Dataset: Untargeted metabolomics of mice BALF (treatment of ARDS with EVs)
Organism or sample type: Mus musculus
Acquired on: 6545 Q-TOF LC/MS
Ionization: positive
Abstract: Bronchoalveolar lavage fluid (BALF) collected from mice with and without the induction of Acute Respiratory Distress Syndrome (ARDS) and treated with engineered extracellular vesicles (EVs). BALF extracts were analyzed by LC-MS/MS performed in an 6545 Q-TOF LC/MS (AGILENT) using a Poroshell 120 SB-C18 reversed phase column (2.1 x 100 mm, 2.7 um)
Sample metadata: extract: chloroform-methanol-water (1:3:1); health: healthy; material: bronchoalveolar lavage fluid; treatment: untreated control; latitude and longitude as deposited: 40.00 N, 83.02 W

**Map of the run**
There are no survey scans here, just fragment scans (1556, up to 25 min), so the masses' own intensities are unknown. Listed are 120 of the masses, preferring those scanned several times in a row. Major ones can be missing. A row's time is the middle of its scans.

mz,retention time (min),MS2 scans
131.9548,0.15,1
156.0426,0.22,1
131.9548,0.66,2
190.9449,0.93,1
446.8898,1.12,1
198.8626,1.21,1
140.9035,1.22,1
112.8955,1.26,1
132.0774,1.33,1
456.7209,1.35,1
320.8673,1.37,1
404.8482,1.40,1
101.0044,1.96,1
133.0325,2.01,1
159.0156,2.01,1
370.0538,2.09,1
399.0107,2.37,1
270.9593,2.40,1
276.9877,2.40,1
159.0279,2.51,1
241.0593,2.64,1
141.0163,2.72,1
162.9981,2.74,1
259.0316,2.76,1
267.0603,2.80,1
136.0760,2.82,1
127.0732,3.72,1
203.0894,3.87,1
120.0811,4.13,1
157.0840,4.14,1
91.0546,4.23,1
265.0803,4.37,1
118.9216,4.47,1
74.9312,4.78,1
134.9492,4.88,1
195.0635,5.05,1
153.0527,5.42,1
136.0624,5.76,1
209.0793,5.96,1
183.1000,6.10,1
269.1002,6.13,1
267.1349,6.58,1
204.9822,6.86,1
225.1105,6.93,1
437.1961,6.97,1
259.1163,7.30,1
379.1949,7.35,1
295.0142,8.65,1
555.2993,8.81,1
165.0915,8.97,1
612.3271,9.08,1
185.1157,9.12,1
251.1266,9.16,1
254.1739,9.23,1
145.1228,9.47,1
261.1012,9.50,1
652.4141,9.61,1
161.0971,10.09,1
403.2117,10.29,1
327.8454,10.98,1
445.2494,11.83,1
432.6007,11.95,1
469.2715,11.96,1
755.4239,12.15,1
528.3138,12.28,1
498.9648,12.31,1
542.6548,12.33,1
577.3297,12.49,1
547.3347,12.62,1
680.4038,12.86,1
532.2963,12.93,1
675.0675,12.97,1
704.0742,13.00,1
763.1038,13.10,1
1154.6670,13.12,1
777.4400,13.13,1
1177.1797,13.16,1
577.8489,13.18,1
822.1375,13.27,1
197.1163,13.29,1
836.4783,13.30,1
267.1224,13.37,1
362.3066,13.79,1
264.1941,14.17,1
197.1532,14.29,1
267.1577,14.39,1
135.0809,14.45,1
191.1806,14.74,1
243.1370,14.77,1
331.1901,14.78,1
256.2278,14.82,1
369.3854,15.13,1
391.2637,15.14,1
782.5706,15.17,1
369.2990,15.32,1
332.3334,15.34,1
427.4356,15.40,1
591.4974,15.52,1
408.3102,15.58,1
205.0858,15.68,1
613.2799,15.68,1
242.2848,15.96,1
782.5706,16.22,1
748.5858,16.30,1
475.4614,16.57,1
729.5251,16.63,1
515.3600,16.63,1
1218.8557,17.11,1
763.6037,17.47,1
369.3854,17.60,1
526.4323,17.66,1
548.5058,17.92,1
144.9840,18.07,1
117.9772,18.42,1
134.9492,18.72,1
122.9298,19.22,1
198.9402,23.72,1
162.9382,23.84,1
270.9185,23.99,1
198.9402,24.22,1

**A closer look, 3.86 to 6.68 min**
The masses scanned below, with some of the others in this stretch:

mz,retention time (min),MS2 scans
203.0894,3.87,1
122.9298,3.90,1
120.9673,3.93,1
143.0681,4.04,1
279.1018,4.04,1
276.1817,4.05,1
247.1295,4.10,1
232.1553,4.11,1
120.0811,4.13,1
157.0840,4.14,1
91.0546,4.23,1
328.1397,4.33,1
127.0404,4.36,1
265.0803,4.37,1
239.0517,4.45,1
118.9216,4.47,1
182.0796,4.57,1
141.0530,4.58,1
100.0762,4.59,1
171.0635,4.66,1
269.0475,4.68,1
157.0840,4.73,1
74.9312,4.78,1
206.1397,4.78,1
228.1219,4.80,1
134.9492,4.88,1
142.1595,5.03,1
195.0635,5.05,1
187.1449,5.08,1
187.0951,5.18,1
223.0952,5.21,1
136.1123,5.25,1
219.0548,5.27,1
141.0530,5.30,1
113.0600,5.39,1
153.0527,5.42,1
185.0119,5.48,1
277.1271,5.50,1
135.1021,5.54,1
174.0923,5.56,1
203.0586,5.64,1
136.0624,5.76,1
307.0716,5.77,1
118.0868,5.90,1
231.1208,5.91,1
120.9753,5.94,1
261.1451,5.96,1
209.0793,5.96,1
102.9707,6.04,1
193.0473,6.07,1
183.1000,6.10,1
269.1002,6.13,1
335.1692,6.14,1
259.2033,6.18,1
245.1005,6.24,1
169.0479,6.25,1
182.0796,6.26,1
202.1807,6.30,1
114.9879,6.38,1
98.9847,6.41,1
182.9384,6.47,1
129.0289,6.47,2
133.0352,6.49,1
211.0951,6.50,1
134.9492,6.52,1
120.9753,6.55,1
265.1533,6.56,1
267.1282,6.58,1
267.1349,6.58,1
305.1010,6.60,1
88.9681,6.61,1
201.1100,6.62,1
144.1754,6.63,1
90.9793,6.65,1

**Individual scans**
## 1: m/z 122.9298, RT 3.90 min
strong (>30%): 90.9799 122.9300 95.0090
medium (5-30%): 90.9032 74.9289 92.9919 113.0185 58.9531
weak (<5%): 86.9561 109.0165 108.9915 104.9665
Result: Reads as inorganic or metal-containing ion. Estimated probability 0.80.

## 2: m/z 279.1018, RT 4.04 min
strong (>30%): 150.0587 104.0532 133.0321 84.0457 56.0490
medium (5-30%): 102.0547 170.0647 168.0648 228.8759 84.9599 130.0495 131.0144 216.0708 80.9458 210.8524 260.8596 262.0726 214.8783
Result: [M+H]+, C10H18N2O5S, N(C(=O)CCC(N)C(=O)O)C(CCSC)C(=O)O, gamma-Glutamylmethionine [level 2]. Compound class: Organic acids and derivatives / Carboxylic acids and derivatives.
Peaks:
  170.0647 C8H12NOS+ (C2H7NO4 lost)
  150.0587 C5H12NO2S+ (*NC(CCSC)C(=O)O)
  133.0321 C5H9O2S+ (*C(CCSC)C(=O)O)
  130.0495 C5H8NO3+ (*C(=O)CCC(N)C(=O)O)
  104.0532 C4H10NS+ (C6H9NO5 lost)
  102.0547 C4H8NO2+ (*CCC(N)C(=O)O)
  56.0490 C3H6N+

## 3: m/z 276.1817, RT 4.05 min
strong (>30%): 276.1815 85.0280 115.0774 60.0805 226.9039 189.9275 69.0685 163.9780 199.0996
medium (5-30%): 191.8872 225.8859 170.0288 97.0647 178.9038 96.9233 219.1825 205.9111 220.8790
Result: [M+H]+ of CAR 6:0;O, C13H25NO5 (rule-based lipid annotation).
Peaks:
  276.1815 C13H26NO5+ (precursor)
  97.0647 C6H9O+ (C7H17NO4 lost)
  85.0280 C4H5O2+ (C9H21NO3 lost)
  60.0805 C3H10N+

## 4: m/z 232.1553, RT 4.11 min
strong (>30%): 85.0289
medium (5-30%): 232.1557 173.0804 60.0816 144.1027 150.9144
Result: Level 3: CAR 4:0 | C11H21NO4 | [M+H]+.
Peaks:
  232.1557 C11H22NO4+ (precursor)
  173.0804 C8H13O4+ (C3H9N lost)
  144.1027 C7H14NO2+ (C4H8O2 lost)
  85.0289 C4H5O2+ (C7H17NO2 lost)
  60.0816 C3H10N+ (C8H12O4 lost)

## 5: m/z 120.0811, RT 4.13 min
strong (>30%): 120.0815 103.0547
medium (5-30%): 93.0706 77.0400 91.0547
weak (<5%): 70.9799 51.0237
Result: Ion formula C8H10N+; adduct and structure open. Estimated probability 1.00.
Peaks:
  120.0815 C8H10N+ (precursor)
  103.0547 C8H7+ (NH3 lost)
  93.0706 C7H9+ (HCN lost)
  91.0547 C7H7+ (CH3N lost)
  51.0237 C4H3+ (C4H7N lost)

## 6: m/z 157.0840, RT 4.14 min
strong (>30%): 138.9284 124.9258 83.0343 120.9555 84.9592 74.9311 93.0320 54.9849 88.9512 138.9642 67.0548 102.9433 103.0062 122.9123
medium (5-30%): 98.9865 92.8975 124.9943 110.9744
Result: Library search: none. No confident formula.

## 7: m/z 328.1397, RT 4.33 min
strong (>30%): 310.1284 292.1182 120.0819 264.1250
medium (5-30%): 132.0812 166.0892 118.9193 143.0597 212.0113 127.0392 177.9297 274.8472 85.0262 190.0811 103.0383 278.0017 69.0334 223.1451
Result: Ion formula C15H22NO7+; adduct and structure open. Estimated probability 0.94.
Peaks:
  310.1284 C15H20NO6+ (H2O lost)
  292.1182 C15H18NO5+ (2 H2O lost)
  132.0812 C9H10N+ (C6H12O7 lost)
  127.0392 C6H7O3+
  120.0819 C8H10N+
  103.0383 C4H7O3+
  69.0334 C4H5O+

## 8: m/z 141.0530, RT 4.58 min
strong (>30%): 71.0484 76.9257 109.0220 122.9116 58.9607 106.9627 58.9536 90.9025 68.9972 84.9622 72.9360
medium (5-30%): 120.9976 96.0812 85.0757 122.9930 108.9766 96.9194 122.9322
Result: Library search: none. No confident formula.

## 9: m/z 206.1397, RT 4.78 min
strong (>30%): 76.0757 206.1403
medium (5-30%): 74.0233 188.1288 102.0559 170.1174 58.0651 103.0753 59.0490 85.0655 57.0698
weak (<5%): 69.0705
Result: Putatively Dexpanthenol (C9H19NO4, [M+H]+): CC(C)(CO)C(O)C(=O)NCCCO. Compound class: Lipids and lipid-like molecules / Fatty Acyls.
Peaks:
  206.1403 C9H20NO4+ (precursor)
  188.1288 C9H18NO3+ (H2O lost)
  170.1174 C9H16NO2+ (2 H2O lost)
  103.0753 C5H11O2+ (*C(O)C(C)(C)CO)
  102.0559 C4H8NO2+ (*C(=O)NCCCO)
  85.0655 C5H9O+ (C4H11NO3 lost)
  76.0757 C3H10NO+ (C6H10O3 lost)
  74.0233 C2H4NO2+ (C7H16O2 lost)
  69.0705 C5H9+ (C4H11NO4 lost)
  59.0490 C3H7O+ (C6H13NO3 lost)
  58.0651 C3H8N+ (C6H12O4 lost)
  57.0698 C4H9+ (C5H11NO4 lost)

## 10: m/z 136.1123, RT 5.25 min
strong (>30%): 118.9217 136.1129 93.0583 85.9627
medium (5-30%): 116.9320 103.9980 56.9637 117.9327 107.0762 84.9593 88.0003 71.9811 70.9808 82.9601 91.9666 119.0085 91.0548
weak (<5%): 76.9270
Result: Ion formula probably C9H14N+. A better scan would help confirm this. Some main peaks are unassigned, so the spectrum may be mixed.

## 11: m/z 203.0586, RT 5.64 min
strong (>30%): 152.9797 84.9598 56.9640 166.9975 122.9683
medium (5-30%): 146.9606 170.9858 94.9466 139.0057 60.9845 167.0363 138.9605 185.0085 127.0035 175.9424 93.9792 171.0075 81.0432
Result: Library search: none. No confident formula. Precursor loses 2 H2O to 167.0363.

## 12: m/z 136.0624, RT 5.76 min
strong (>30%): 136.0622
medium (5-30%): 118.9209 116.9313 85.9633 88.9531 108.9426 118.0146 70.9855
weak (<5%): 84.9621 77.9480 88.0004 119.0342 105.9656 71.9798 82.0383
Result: Ion formula probably C5H6N5+.

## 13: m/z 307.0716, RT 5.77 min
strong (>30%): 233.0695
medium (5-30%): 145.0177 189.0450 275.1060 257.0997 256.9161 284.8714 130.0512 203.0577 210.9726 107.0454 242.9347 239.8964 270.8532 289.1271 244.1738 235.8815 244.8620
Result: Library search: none. No confident formula. Precursor loses C2H2O3 to 233.0695, C6H10O5 to 145.0177.

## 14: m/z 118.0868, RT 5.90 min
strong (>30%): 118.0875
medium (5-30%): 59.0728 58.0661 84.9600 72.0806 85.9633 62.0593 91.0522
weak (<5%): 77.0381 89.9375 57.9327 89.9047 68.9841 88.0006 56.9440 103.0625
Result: Ion formula C5H12NO2+; adduct and structure open. Estimated probability 1.00. Class: Carboxylic acids and derivatives.
Peaks:
  118.0875 C5H12NO2+ (precursor)
  72.0806 C4H10N+ (CH2O2 lost)
  62.0593 C2H8NO+ (C3H4O lost)
  58.0661 C3H8N+ (C2H4O2 lost)

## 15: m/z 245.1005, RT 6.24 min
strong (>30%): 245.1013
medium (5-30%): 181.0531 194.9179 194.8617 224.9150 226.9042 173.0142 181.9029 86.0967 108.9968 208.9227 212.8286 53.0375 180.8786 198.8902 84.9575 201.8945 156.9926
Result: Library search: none. No confident formula.

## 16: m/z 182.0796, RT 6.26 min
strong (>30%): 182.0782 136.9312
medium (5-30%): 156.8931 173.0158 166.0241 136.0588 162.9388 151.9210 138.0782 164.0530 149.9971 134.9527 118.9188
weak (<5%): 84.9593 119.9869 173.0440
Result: Ion formula probably C7H13NNaO3+. Another ion of the same compound would help confirm this. Some main peaks are unassigned, so the spectrum may be mixed.

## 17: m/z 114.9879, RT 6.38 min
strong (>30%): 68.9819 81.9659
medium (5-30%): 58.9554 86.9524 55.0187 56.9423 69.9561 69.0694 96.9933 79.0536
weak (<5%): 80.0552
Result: Reads as inorganic or metal-containing ion. Estimated probability 0.80.

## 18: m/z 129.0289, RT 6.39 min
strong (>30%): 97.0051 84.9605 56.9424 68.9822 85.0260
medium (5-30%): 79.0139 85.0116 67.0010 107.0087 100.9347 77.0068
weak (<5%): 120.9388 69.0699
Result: Reads as inorganic or metal-containing ion. A better scan would help confirm this. Estimated probability 0.78.

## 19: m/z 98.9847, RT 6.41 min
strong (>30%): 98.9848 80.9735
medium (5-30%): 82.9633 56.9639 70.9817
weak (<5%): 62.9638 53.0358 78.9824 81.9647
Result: Reads as inorganic or metal-containing ion. Estimated probability 0.80.

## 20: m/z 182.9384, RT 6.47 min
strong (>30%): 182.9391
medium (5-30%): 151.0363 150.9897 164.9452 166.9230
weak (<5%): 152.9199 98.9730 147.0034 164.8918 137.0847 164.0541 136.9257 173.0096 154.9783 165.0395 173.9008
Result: Ion formula probably C5H2ClNaO2P+. A better scan would help confirm this.

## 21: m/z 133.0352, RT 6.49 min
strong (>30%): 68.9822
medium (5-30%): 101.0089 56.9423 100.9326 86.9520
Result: Reads as magnesium adduct ion (MgC3H9O4+). Estimated probability 0.74.

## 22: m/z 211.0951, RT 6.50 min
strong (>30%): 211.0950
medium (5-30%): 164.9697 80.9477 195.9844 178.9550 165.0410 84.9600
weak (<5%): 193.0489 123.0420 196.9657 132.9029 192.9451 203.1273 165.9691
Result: Ion formula probably C9H16NaO4+. Another ion of the same compound would help confirm this.

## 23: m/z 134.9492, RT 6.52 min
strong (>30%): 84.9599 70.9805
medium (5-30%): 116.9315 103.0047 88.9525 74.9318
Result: Reads as inorganic or metal-containing ion. Estimated probability 0.80.

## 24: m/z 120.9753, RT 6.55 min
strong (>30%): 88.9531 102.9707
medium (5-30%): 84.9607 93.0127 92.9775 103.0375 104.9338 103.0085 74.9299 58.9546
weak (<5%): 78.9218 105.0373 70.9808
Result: Reads as inorganic or metal-containing ion. Estimated probability 0.80.

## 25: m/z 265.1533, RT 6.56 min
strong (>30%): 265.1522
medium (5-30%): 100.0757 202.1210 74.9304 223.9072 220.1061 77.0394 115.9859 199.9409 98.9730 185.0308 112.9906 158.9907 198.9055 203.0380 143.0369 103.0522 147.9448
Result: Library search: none. No confident formula.

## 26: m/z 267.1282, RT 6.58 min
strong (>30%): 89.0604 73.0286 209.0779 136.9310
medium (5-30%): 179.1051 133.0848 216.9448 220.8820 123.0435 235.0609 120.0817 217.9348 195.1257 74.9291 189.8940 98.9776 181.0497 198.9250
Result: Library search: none. No confident formula.

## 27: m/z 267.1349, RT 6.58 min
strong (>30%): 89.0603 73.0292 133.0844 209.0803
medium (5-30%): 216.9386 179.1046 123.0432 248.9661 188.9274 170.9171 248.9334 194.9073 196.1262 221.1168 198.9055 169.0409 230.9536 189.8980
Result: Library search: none. No confident formula.

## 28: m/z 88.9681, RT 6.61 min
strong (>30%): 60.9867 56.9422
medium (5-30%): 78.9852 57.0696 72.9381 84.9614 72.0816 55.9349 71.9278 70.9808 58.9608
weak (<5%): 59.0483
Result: Reads as inorganic or metal-containing ion. Estimated probability 0.80.

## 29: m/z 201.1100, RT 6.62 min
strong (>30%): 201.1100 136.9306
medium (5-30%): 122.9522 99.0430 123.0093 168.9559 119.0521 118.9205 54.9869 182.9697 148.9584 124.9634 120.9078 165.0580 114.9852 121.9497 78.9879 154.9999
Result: Reads as inorganic or metal-containing ion. A better scan would help confirm this. Estimated probability 0.78.

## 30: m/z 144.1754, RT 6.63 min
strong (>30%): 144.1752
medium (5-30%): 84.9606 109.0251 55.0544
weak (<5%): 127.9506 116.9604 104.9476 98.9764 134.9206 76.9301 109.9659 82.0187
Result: Ion formula probably C9H22N+.

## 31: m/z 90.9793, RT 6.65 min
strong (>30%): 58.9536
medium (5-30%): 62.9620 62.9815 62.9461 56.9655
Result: Reads as inorganic or metal-containing ion. Estimated probability 0.80.

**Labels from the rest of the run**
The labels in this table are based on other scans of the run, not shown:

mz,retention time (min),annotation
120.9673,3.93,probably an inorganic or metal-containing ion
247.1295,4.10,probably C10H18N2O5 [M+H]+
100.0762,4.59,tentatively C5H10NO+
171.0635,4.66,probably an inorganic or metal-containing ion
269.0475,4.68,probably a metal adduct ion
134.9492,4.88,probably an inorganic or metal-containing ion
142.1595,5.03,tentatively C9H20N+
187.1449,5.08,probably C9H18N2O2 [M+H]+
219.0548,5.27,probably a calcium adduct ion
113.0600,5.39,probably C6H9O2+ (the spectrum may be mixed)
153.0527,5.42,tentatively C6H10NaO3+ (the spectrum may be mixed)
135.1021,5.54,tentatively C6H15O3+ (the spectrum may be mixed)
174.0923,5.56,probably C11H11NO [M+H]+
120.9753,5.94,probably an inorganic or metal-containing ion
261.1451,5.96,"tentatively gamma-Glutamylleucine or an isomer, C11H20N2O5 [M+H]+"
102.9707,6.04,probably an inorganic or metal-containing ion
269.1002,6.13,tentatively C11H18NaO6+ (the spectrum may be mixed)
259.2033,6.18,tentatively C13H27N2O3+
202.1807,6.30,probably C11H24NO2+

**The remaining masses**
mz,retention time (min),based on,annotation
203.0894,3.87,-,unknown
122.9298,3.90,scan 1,probably an inorganic or metal-containing ion
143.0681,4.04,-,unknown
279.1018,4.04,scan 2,"putatively gamma-Glutamylmethionine, C10H18N2O5S [M+H]+"
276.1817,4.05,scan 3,"CAR 6:0;O, C13H25NO5 [M+H]+"
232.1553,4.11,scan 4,"CAR 4:0, C11H21NO4 [M+H]+"
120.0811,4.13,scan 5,C8H10N+
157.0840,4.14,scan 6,unknown
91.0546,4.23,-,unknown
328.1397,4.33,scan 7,C15H22NO7+
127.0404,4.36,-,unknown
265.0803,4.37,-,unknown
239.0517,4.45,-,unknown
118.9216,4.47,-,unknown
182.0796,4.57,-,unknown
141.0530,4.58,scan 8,unknown
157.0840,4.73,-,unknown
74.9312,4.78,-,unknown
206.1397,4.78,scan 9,"putatively Dexpanthenol, C9H19NO4 [M+H]+"
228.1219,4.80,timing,probably [M+Na]+ of the molecule that gives 206.1397 (putatively Dexpanthenol)
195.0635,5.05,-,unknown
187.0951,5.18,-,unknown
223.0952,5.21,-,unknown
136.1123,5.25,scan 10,tentatively C9H14N+ (the spectrum may be mixed)
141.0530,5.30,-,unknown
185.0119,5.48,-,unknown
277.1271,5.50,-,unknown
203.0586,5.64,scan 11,unknown
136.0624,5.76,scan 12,tentatively C5H6N5+
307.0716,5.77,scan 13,unknown
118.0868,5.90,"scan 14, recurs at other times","C5H12NO2+ (perhaps background, or a peak's tail)"
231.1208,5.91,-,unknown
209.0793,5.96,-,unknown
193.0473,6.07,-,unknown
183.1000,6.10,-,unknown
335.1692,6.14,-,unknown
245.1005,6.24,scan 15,unknown
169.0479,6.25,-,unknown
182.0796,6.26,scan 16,tentatively C7H13NNaO3+ (the spectrum may be mixed)
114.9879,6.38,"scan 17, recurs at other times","probably an inorganic or metal-containing ion (perhaps background, or a peak's tail)"
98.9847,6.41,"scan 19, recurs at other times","probably an inorganic or metal-containing ion (perhaps background, or a peak's tail)"
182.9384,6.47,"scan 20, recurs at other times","tentatively C5H2ClNaO2P+ (perhaps background, or a peak's tail)"
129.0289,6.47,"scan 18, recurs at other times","probably an inorganic or metal-containing ion (perhaps background, or a peak's tail)"
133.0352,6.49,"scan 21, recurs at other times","probably a magnesium adduct ion (perhaps background, or a peak's tail)"
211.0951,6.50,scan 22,tentatively C9H16NaO4+
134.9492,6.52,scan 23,probably an inorganic or metal-containing ion
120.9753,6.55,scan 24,probably an inorganic or metal-containing ion
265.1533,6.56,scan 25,unknown
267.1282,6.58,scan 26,unknown
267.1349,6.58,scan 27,unknown
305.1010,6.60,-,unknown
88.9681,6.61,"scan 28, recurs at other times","probably an inorganic or metal-containing ion (perhaps background, or a peak's tail)"
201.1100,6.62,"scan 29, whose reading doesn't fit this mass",unknown
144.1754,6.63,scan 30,tentatively C9H22N+
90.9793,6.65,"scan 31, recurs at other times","probably an inorganic or metal-containing ion (perhaps background, or a peak's tail)"

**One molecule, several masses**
- At 4.78 min, 2 masses probably come from one molecule, putatively Dexpanthenol (C9H19NO4): 206.1397 [M+H]+ and 228.1219 [M+Na]+.